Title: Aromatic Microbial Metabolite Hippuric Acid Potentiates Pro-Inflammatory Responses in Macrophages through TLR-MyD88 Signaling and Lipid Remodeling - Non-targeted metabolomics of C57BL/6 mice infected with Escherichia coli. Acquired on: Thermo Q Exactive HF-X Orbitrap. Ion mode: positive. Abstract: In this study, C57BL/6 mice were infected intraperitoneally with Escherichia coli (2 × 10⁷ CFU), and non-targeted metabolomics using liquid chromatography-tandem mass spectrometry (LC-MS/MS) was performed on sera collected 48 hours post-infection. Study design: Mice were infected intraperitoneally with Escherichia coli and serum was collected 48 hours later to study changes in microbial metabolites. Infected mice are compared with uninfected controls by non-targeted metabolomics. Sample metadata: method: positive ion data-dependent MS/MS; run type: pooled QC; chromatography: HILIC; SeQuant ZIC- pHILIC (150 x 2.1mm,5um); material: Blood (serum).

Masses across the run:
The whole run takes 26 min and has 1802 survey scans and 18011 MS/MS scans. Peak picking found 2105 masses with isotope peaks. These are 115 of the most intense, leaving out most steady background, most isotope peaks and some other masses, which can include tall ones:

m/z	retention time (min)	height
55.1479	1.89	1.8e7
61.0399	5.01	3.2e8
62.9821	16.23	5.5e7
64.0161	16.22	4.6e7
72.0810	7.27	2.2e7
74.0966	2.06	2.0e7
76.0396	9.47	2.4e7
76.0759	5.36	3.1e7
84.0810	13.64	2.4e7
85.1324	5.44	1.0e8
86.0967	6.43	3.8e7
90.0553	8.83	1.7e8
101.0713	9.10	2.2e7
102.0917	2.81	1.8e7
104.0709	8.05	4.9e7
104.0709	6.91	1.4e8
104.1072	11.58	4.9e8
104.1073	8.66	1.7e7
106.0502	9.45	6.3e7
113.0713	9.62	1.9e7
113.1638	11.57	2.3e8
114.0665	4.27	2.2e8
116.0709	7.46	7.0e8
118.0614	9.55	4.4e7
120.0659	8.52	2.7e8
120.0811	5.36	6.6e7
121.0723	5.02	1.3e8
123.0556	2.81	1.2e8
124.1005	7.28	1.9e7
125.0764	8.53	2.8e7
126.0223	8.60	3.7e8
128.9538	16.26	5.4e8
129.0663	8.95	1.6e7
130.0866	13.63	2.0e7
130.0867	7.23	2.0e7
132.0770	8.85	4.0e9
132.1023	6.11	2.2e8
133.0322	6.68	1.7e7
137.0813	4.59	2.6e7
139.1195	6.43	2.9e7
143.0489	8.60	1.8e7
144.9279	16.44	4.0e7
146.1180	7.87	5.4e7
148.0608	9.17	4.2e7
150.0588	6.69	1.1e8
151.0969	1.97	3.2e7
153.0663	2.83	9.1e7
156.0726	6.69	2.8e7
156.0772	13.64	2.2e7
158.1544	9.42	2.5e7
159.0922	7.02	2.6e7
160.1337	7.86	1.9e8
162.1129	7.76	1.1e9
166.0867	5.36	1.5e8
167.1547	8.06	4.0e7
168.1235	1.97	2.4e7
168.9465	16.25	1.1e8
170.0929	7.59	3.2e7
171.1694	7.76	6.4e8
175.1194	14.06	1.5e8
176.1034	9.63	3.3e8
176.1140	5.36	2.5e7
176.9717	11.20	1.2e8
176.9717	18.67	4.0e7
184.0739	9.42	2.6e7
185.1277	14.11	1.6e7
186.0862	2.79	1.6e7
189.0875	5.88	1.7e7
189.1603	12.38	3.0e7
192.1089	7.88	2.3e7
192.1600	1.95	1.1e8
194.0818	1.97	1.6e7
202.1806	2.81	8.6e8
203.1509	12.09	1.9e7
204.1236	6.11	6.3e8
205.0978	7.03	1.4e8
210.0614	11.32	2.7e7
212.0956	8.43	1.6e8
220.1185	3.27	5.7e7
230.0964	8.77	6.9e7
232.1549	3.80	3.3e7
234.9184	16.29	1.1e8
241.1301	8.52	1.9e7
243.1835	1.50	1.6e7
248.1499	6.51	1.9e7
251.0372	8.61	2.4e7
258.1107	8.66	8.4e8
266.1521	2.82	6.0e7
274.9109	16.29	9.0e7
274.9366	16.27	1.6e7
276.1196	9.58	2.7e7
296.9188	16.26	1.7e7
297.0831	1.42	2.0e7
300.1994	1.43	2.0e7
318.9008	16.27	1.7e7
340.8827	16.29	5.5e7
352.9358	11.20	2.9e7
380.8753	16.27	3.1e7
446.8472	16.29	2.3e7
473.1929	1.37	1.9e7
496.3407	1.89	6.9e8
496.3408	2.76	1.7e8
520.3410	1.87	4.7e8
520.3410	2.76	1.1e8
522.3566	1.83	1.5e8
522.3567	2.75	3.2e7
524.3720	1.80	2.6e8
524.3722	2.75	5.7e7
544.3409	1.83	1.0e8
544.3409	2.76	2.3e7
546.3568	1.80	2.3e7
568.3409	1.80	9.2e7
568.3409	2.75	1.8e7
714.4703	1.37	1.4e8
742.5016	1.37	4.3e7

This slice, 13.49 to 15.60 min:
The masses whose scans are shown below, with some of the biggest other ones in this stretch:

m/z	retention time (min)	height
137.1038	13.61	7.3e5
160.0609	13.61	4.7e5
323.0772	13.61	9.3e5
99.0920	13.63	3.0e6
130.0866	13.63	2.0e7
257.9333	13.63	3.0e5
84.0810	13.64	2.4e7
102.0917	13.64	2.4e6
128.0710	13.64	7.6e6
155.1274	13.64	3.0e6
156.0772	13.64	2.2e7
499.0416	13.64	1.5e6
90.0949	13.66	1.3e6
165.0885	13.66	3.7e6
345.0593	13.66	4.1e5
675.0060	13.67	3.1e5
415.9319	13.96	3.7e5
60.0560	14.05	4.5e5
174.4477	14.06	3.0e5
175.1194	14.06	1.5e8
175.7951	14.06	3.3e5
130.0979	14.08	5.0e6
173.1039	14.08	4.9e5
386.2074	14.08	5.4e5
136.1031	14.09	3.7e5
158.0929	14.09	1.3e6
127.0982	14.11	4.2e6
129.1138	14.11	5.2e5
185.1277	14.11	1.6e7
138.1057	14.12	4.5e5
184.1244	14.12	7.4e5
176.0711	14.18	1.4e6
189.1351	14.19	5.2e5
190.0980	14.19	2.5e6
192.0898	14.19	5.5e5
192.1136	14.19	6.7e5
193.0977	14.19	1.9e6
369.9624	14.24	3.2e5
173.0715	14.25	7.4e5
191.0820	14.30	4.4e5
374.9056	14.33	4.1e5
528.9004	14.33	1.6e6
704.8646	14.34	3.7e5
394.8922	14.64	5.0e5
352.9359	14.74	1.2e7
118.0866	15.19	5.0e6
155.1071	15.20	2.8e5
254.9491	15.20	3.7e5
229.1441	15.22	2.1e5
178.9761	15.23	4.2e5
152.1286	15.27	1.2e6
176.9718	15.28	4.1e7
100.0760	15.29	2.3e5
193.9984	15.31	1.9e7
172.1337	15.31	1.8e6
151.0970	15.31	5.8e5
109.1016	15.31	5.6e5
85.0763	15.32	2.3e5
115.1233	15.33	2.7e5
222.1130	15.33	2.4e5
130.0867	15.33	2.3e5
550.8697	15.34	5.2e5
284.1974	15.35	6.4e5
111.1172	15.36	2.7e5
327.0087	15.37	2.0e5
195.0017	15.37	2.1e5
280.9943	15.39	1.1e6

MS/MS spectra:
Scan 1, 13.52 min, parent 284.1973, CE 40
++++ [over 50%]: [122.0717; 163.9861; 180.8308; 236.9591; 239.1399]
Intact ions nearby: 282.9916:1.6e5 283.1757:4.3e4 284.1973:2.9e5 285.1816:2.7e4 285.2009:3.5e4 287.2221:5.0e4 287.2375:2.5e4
Tentative composition C14H26N3O3+.

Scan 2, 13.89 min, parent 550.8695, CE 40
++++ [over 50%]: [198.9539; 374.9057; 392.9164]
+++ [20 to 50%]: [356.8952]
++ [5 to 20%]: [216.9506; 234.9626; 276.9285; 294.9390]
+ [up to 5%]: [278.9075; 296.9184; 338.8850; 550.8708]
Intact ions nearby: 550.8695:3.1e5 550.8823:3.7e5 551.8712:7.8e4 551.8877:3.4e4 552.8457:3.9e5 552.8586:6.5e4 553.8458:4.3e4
Reads as inorganic or metal-containing ion. Confidence 0.80. The spectrum may be mixed.

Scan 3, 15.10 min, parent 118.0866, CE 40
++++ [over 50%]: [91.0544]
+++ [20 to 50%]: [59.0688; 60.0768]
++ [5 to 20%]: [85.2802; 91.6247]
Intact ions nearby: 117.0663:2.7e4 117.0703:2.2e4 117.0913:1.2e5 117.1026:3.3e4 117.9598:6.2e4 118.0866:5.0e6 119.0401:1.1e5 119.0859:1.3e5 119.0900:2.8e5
Tentative composition C5H12NO2+. Some main peaks are unassigned, so the spectrum may be mixed.

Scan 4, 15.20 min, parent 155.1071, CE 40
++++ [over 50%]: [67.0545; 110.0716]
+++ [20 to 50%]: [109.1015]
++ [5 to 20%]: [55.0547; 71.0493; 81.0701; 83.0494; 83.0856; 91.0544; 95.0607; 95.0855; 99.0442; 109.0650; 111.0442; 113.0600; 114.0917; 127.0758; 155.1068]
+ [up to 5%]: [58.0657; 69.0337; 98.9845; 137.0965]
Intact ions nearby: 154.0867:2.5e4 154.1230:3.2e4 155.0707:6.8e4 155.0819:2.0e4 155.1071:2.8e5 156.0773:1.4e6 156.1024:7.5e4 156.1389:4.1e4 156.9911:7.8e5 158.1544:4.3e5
Ion C9H15O2+, likely [M+H]+ of C9H14O2; structure open. Confidence 0.85.
Peaks:
155.1068: C9H15O2+ precursor
137.0965: C9H13O+ (H2O lost)
127.0758: C7H11O2+ (C2H4 lost)
113.0600: C6H9O2+ (C3H6 lost)
111.0442: C6H7O2+ (C3H8 lost)
109.1015: C8H13+ (CH2O2 lost)
109.0650: C7H9O+ (C2H6O lost)
99.0442: C5H7O2+ (C4H8 lost)
95.0855: C7H11+ (C2H4O2 lost)
91.0544: C7H7+
83.0856: C6H11+ (C3H4O2 lost)
83.0494: C5H7O+ (C4H8O lost)
81.0701: C6H9+ (C3H6O2 lost)
71.0493: C4H7O+ (C5H8O lost)
69.0337: C4H5O+ (C5H10O lost)
67.0545: C5H7+ (C4H8O2 lost)
55.0547: C4H7+
Ranked candidates for C9H14O2 [M+H]+:
6% 5-pentyl-3H-furan-2-one, CCCCCC1=CCC(=O)O1
94% something else

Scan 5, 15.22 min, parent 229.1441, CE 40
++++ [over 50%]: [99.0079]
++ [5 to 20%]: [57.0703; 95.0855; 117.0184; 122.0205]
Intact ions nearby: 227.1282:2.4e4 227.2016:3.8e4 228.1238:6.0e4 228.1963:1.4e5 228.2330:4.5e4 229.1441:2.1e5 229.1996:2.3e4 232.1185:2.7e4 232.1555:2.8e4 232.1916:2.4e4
Ion C12H21O4+, likely [M+H]+ of C12H20O4; structure open. Confidence 0.99. Likely class: Fatty Acyls.
Peaks:
117.0184: C4H5O4+
99.0079: C4H3O3+
95.0855: C7H11+
57.0703: C4H9+

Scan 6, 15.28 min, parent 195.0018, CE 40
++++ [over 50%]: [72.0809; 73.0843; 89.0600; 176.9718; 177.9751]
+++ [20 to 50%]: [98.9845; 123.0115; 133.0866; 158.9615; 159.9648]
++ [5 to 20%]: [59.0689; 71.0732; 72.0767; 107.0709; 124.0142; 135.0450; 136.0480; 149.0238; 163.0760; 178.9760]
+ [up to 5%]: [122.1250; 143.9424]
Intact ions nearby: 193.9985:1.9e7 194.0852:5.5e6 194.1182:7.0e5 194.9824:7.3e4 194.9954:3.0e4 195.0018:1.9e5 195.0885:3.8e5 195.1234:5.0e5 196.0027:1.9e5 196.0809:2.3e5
Composition CH10NO6P2+; not identified further. The selected precursor is its M+1 isotope peak. The spectrum may be mixed.

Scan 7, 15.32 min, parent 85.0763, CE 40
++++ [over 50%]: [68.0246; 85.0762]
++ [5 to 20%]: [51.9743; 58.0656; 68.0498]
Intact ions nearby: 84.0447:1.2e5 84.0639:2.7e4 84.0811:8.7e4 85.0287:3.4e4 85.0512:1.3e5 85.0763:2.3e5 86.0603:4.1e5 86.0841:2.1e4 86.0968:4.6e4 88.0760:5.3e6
Ion C4H9N2+, likely [M+H]+ of C4H8N2; structure open.

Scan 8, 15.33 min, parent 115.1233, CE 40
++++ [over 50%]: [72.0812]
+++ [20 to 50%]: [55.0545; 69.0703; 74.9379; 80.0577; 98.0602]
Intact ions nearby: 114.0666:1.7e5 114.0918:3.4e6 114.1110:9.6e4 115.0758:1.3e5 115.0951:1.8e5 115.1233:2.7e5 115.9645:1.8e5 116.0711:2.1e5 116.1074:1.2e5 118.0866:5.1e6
Ion C6H15N2+, likely [M+H]+ of C6H14N2; structure open. Confidence 0.79. The spectrum may be mixed.
Peaks:
72.0812: C4H10N+ (C2H5N lost)
69.0703: C5H9+ (CH6N2 lost)
55.0545: C4H7+ (C2H8N2 lost)

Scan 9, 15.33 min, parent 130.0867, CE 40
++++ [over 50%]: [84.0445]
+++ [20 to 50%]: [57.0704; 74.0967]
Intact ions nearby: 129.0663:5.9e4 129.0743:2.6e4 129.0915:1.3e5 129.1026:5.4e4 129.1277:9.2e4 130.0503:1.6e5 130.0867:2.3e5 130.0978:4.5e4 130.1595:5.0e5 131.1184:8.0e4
Ion C6H12NO2+, likely [M+H]+ of C6H11NO2; structure open. Confidence 0.86. The spectrum may be mixed.
Peaks:
84.0445: C4H6NO+ (C2H6O lost)
74.0967: C4H12N+ (C2O2 lost)
57.0704: C4H9+ (C2H3NO2 lost)

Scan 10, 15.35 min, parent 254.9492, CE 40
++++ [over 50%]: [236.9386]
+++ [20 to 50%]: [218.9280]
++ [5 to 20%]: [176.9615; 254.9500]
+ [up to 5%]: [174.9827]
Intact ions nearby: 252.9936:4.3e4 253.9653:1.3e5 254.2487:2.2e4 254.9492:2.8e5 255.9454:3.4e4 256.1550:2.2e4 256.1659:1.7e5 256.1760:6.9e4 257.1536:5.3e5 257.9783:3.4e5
Reads as inorganic or metal-containing ion. Confidence 0.80.

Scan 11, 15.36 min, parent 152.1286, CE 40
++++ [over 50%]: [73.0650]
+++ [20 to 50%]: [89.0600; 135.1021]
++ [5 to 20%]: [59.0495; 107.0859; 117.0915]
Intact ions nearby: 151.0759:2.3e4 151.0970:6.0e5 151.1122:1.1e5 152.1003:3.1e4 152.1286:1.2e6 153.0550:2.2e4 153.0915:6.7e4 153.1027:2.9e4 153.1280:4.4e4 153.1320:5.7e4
Ion C6H18NO3+, likely [M+NH4]+ of C6H14O3; structure open. Confidence 0.97. Likely class: Organooxygen compounds.
Peaks:
135.1021: C6H15O3+ (NH3 lost)
117.0915: C6H13O2+ (H2O + NH3 lost)
89.0600: C4H9O2+
73.0650: C4H9O+
59.0495: C3H7O+
Ranked candidates for C6H14O3 [M+NH4]+:
60% 2-(2-Ethoxyethoxy)ethanol, CCOCCOCCO
40% something else

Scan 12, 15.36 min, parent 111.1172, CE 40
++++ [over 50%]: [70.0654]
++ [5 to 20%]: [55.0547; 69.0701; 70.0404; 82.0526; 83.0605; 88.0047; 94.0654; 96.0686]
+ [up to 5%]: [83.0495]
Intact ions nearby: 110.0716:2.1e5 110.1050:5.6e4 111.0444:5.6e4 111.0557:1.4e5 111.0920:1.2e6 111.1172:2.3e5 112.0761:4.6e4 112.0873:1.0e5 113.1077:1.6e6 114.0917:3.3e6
By mass alone: 69.0701 C5H9+, 55.0547 C4H7+. The spectrum may be mixed.

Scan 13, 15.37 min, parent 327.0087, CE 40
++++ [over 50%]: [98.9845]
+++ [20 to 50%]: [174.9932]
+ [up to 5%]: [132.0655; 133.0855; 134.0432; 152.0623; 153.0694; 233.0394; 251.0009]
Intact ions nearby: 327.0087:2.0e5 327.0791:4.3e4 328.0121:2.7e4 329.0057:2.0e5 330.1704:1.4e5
Tentative composition C9H19Cl3O4P+. Confidence 0.88. Likely class: Organic phosphoric acids and derivatives.

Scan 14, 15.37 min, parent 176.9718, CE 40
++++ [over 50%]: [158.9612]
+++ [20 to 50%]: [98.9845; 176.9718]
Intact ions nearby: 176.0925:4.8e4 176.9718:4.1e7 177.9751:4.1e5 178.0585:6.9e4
[M+H]+ of CH6O6P2; best candidate, uncertain: Medronic acid, O=P(O)(O)CP(=O)(O)O. Confidence 0.54. Likely class: Organic phosphonic acids and derivatives.
Peaks:
176.9718: CH7O6P2+ precursor
158.9612: CH5O5P2+ (H2O lost)
Ranked candidates for CH6O6P2 [M+H]+:
54% Medronic acid, O=P(O)(O)CP(=O)(O)O
46% something else

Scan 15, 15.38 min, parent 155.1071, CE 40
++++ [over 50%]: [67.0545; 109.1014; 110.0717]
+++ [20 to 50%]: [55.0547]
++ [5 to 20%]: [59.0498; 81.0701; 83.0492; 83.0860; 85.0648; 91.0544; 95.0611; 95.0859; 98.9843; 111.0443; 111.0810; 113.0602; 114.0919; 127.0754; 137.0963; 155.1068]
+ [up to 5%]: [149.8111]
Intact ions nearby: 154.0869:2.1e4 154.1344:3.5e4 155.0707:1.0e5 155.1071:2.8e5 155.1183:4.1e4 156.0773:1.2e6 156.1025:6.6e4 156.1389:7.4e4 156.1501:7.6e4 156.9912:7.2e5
Ion C9H15O2+, likely [M+H]+ of C9H14O2; structure open. Confidence 0.85.
Peaks:
155.1068: C9H15O2+ precursor
137.0963: C9H13O+ (H2O lost)
127.0754: C7H11O2+ (C2H4 lost)
113.0602: C6H9O2+ (C3H6 lost)
111.0810: C7H11O+ (C2H4O lost)
111.0443: C6H7O2+ (C3H8 lost)
109.1014: C8H13+ (CH2O2 lost)
95.0859: C7H11+ (C2H4O2 lost)
91.0544: C7H7+
85.0648: C5H9O+ (C4H6O lost)
83.0860: C6H11+ (C3H4O2 lost)
83.0492: C5H7O+ (C4H8O lost)
81.0701: C6H9+ (C3H6O2 lost)
67.0545: C5H7+ (C4H8O2 lost)
59.0498: C3H7O+ (C6H8O lost)
55.0547: C4H7+
Ranked candidates for C9H14O2 [M+H]+:
6% 5-pentyl-3H-furan-2-one, CCCCCC1=CCC(=O)O1
94% something else

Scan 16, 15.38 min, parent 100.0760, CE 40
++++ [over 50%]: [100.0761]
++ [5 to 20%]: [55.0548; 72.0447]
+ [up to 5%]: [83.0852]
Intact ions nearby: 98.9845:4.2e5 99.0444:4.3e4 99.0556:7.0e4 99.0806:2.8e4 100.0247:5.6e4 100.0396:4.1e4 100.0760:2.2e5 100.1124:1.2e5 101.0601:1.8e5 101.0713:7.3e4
Ion C5H10NO+, likely [M+H]+ of C5H9NO; structure open. Confidence 0.78.
Peaks:
100.0761: C5H10NO+ precursor
72.0447: C3H6NO+ (C2H4 lost)
55.0548: C4H7+ (CH3NO lost)
Ranked candidates for C5H9NO [M+H]+:
37% Butyl isocyanate, CCCCN=C=O
63% something else

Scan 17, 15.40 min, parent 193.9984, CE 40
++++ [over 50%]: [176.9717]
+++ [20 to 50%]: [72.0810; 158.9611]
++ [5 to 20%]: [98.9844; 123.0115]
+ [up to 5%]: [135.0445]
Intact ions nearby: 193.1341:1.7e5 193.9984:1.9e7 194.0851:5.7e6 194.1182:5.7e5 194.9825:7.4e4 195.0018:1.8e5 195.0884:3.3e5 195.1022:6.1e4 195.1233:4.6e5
[M+NH4]+ of CH6O6P2, probably Medronic acid, O=P(O)(O)CP(=O)(O)O. Confidence 0.80. Likely class: Organic phosphonic acids and derivatives.
Peaks:
176.9717: CH7O6P2+ (NH3 lost)
158.9611: CH5O5P2+ (H2O + NH3 lost)
Ranked candidates for CH6O6P2 [M+NH4]+:
80% Medronic acid, O=P(O)(O)CP(=O)(O)O
20% something else

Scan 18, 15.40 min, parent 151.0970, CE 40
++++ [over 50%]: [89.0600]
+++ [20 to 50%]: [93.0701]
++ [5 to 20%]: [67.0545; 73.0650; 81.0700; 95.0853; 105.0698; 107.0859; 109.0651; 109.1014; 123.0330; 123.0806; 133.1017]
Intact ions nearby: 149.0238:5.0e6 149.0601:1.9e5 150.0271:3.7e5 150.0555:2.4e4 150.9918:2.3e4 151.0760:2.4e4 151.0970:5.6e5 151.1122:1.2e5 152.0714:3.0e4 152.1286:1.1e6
Ion C6H15O4+, likely [M+H]+ of C6H14O4; structure open. Confidence 1.00. Likely class: Organooxygen compounds.
Peaks:
89.0600: C4H9O2+ (C2H6O2 lost)
73.0650: C4H9O+ (C2H6O3 lost)
67.0545: C5H7+
Ranked candidates for C6H14O4 [M+H]+:
52% Triethylene glycol, OCCOCCOCCO
48% something else

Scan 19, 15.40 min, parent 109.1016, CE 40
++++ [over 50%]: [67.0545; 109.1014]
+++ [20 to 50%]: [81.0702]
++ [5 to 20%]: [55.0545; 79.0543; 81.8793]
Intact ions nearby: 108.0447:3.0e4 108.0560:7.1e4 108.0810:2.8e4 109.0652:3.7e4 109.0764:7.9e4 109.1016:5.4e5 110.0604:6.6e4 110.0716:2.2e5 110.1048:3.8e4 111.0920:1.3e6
Composition C8H13+; not identified further. Confidence 1.00.
Peaks:
109.1014: C8H13+ precursor
81.0702: C6H9+ (C2H4 lost)
79.0543: C6H7+ (C2H6 lost)
67.0545: C5H7+ (C3H6 lost)
55.0545: C4H7+ (C4H6 lost)

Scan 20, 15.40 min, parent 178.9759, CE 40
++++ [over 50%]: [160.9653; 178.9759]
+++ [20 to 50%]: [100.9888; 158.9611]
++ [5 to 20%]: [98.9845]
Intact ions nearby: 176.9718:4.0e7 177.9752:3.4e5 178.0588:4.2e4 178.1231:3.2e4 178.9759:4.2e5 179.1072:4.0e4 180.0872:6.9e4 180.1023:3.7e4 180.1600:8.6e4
Reads as inorganic or metal-containing ion. Confidence 0.80.

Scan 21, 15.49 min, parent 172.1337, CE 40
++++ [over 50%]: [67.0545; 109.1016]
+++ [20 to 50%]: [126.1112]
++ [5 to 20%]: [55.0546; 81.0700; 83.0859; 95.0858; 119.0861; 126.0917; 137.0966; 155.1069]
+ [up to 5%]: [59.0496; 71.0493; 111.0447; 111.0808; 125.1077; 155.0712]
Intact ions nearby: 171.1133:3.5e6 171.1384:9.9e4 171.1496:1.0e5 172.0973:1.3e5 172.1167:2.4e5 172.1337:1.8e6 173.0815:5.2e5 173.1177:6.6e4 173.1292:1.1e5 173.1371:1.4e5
Composition C9H18NO2+; not identified further. Confidence 1.00.
Peaks:
155.1069: C9H15O2+ (NH3 lost)
137.0966: C9H13O+ (H2O + NH3 lost)
119.0861: C9H11+ (2 H2O + NH3 lost)
111.0808: C7H11O+ (C2H7NO lost)
109.1016: C8H13+ (CH5NO2 lost)
95.0858: C7H11+ (C2H7NO2 lost)
83.0859: C6H11+ (C3H7NO2 lost)
81.0700: C6H9+ (C3H9NO2 lost)
71.0493: C4H7O+
67.0545: C5H7+
55.0546: C4H7+

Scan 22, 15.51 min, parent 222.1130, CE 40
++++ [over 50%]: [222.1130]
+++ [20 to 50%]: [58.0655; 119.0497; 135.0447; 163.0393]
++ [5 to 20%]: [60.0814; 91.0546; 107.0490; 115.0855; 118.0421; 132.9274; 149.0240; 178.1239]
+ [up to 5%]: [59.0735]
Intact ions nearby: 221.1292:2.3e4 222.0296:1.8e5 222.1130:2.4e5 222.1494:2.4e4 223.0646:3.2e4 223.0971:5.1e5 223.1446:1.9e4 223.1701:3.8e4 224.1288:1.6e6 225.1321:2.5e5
Composition C12H16NO3+; not identified further. Confidence 1.00.
Peaks:
222.1130: C12H16NO3+ precursor
178.1239: C11H16NO+ (CO2 lost)
163.0393: C9H7O3+ (C3H9N lost)
149.0240: C8H5O3+ (C4H11N lost)
135.0447: C8H7O2+ (C4H9NO lost)
119.0497: C8H7O+
118.0421: C8H6O+•
107.0490: C7H7O+
91.0546: C7H7+
60.0814: C3H10N+
58.0655: C3H8N+

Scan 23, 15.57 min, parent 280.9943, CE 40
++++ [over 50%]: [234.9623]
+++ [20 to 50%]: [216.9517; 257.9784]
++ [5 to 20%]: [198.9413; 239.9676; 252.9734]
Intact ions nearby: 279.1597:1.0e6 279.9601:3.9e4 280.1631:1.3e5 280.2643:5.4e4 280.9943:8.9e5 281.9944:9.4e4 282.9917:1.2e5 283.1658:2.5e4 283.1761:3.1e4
Reads as inorganic or metal-containing ion. Confidence 0.80.

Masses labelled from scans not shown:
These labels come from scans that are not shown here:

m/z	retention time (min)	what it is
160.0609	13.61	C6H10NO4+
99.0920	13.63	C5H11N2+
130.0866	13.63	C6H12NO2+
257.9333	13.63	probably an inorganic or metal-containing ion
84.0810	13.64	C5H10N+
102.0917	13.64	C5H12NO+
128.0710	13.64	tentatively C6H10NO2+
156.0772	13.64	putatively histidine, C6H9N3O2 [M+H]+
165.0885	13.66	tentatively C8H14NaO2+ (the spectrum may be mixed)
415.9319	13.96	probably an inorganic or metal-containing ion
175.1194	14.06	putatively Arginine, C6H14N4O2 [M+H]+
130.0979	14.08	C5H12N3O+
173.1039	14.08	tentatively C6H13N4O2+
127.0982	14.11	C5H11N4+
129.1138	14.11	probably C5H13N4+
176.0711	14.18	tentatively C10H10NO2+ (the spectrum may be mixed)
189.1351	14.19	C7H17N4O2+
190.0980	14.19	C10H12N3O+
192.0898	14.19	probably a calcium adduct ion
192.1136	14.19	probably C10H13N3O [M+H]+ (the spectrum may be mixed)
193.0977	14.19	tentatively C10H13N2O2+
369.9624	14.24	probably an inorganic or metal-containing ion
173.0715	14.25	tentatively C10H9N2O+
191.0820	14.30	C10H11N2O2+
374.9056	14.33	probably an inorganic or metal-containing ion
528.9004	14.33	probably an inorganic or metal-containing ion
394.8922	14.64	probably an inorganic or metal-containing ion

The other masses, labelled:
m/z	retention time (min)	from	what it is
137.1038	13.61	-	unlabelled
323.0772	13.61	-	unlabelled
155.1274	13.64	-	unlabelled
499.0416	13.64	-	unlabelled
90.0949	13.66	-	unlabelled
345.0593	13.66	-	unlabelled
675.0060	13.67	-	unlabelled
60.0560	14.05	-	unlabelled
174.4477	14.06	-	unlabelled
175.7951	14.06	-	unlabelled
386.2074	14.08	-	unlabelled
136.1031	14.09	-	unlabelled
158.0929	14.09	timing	probably [M+H-NH3]+ of the molecule that gives 175.1194 (putatively Arginine)
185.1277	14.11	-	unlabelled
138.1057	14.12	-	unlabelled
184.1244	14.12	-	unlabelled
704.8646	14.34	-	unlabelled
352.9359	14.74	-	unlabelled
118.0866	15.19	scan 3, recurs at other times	tentatively C5H12NO2+ (the spectrum may be mixed) (perhaps background, or a peak's tail)
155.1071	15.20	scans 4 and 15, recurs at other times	probably C9H14O2 [M+H]+ (perhaps background, or a peak's tail)
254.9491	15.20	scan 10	probably an inorganic or metal-containing ion
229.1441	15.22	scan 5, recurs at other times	probably C12H20O4 [M+H]+ (perhaps background, or a peak's tail)
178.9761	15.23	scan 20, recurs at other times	probably an inorganic or metal-containing ion (perhaps background, or a peak's tail)
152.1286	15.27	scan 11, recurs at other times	probably C6H14O3 [M+NH4]+ (perhaps background, or a peak's tail)
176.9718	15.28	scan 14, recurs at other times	tentatively Medronic acid, CH6O6P2 [M+H]+ (perhaps background, or a peak's tail)
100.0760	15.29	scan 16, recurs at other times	probably C5H9NO [M+H]+ (perhaps background, or a peak's tail)
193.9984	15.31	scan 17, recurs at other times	likely Medronic acid, CH6O6P2 [M+NH4]+ (perhaps background, or a peak's tail)
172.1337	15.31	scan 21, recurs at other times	C9H18NO2+ (perhaps background, or a peak's tail)
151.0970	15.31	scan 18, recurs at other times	probably C6H14O4 [M+H]+ (perhaps background, or a peak's tail)
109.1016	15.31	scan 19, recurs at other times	C8H13+ (perhaps background, or a peak's tail)
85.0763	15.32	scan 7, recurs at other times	probably C4H8N2 [M+H]+ (perhaps background, or a peak's tail)
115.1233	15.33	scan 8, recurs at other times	probably C6H14N2 [M+H]+ (the spectrum may be mixed) (perhaps background, or a peak's tail)
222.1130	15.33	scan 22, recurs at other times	C12H16NO3+ (perhaps background, or a peak's tail)
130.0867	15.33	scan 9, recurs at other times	probably C6H11NO2 [M+H]+ (the spectrum may be mixed) (perhaps background, or a peak's tail)
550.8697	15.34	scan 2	probably an inorganic or metal-containing ion
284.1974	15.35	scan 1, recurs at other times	tentatively C14H26N3O3+ (perhaps background, or a peak's tail)
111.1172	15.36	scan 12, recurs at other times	unlabelled (perhaps background, or a peak's tail)
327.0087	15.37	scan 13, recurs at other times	tentatively C9H19Cl3O4P+ (perhaps background, or a peak's tail)
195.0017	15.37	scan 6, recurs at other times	perhaps an isotope peak of CH10NO6P2+ (perhaps background, or a peak's tail)
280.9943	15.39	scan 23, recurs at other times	probably an inorganic or metal-containing ion (perhaps background, or a peak's tail)

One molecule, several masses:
- At 14.06 min, 2 masses probably come from one molecule, putatively Arginine (C6H14N4O2): 175.1194 [M+H]+ and 158.0929 [M+H-NH3]+.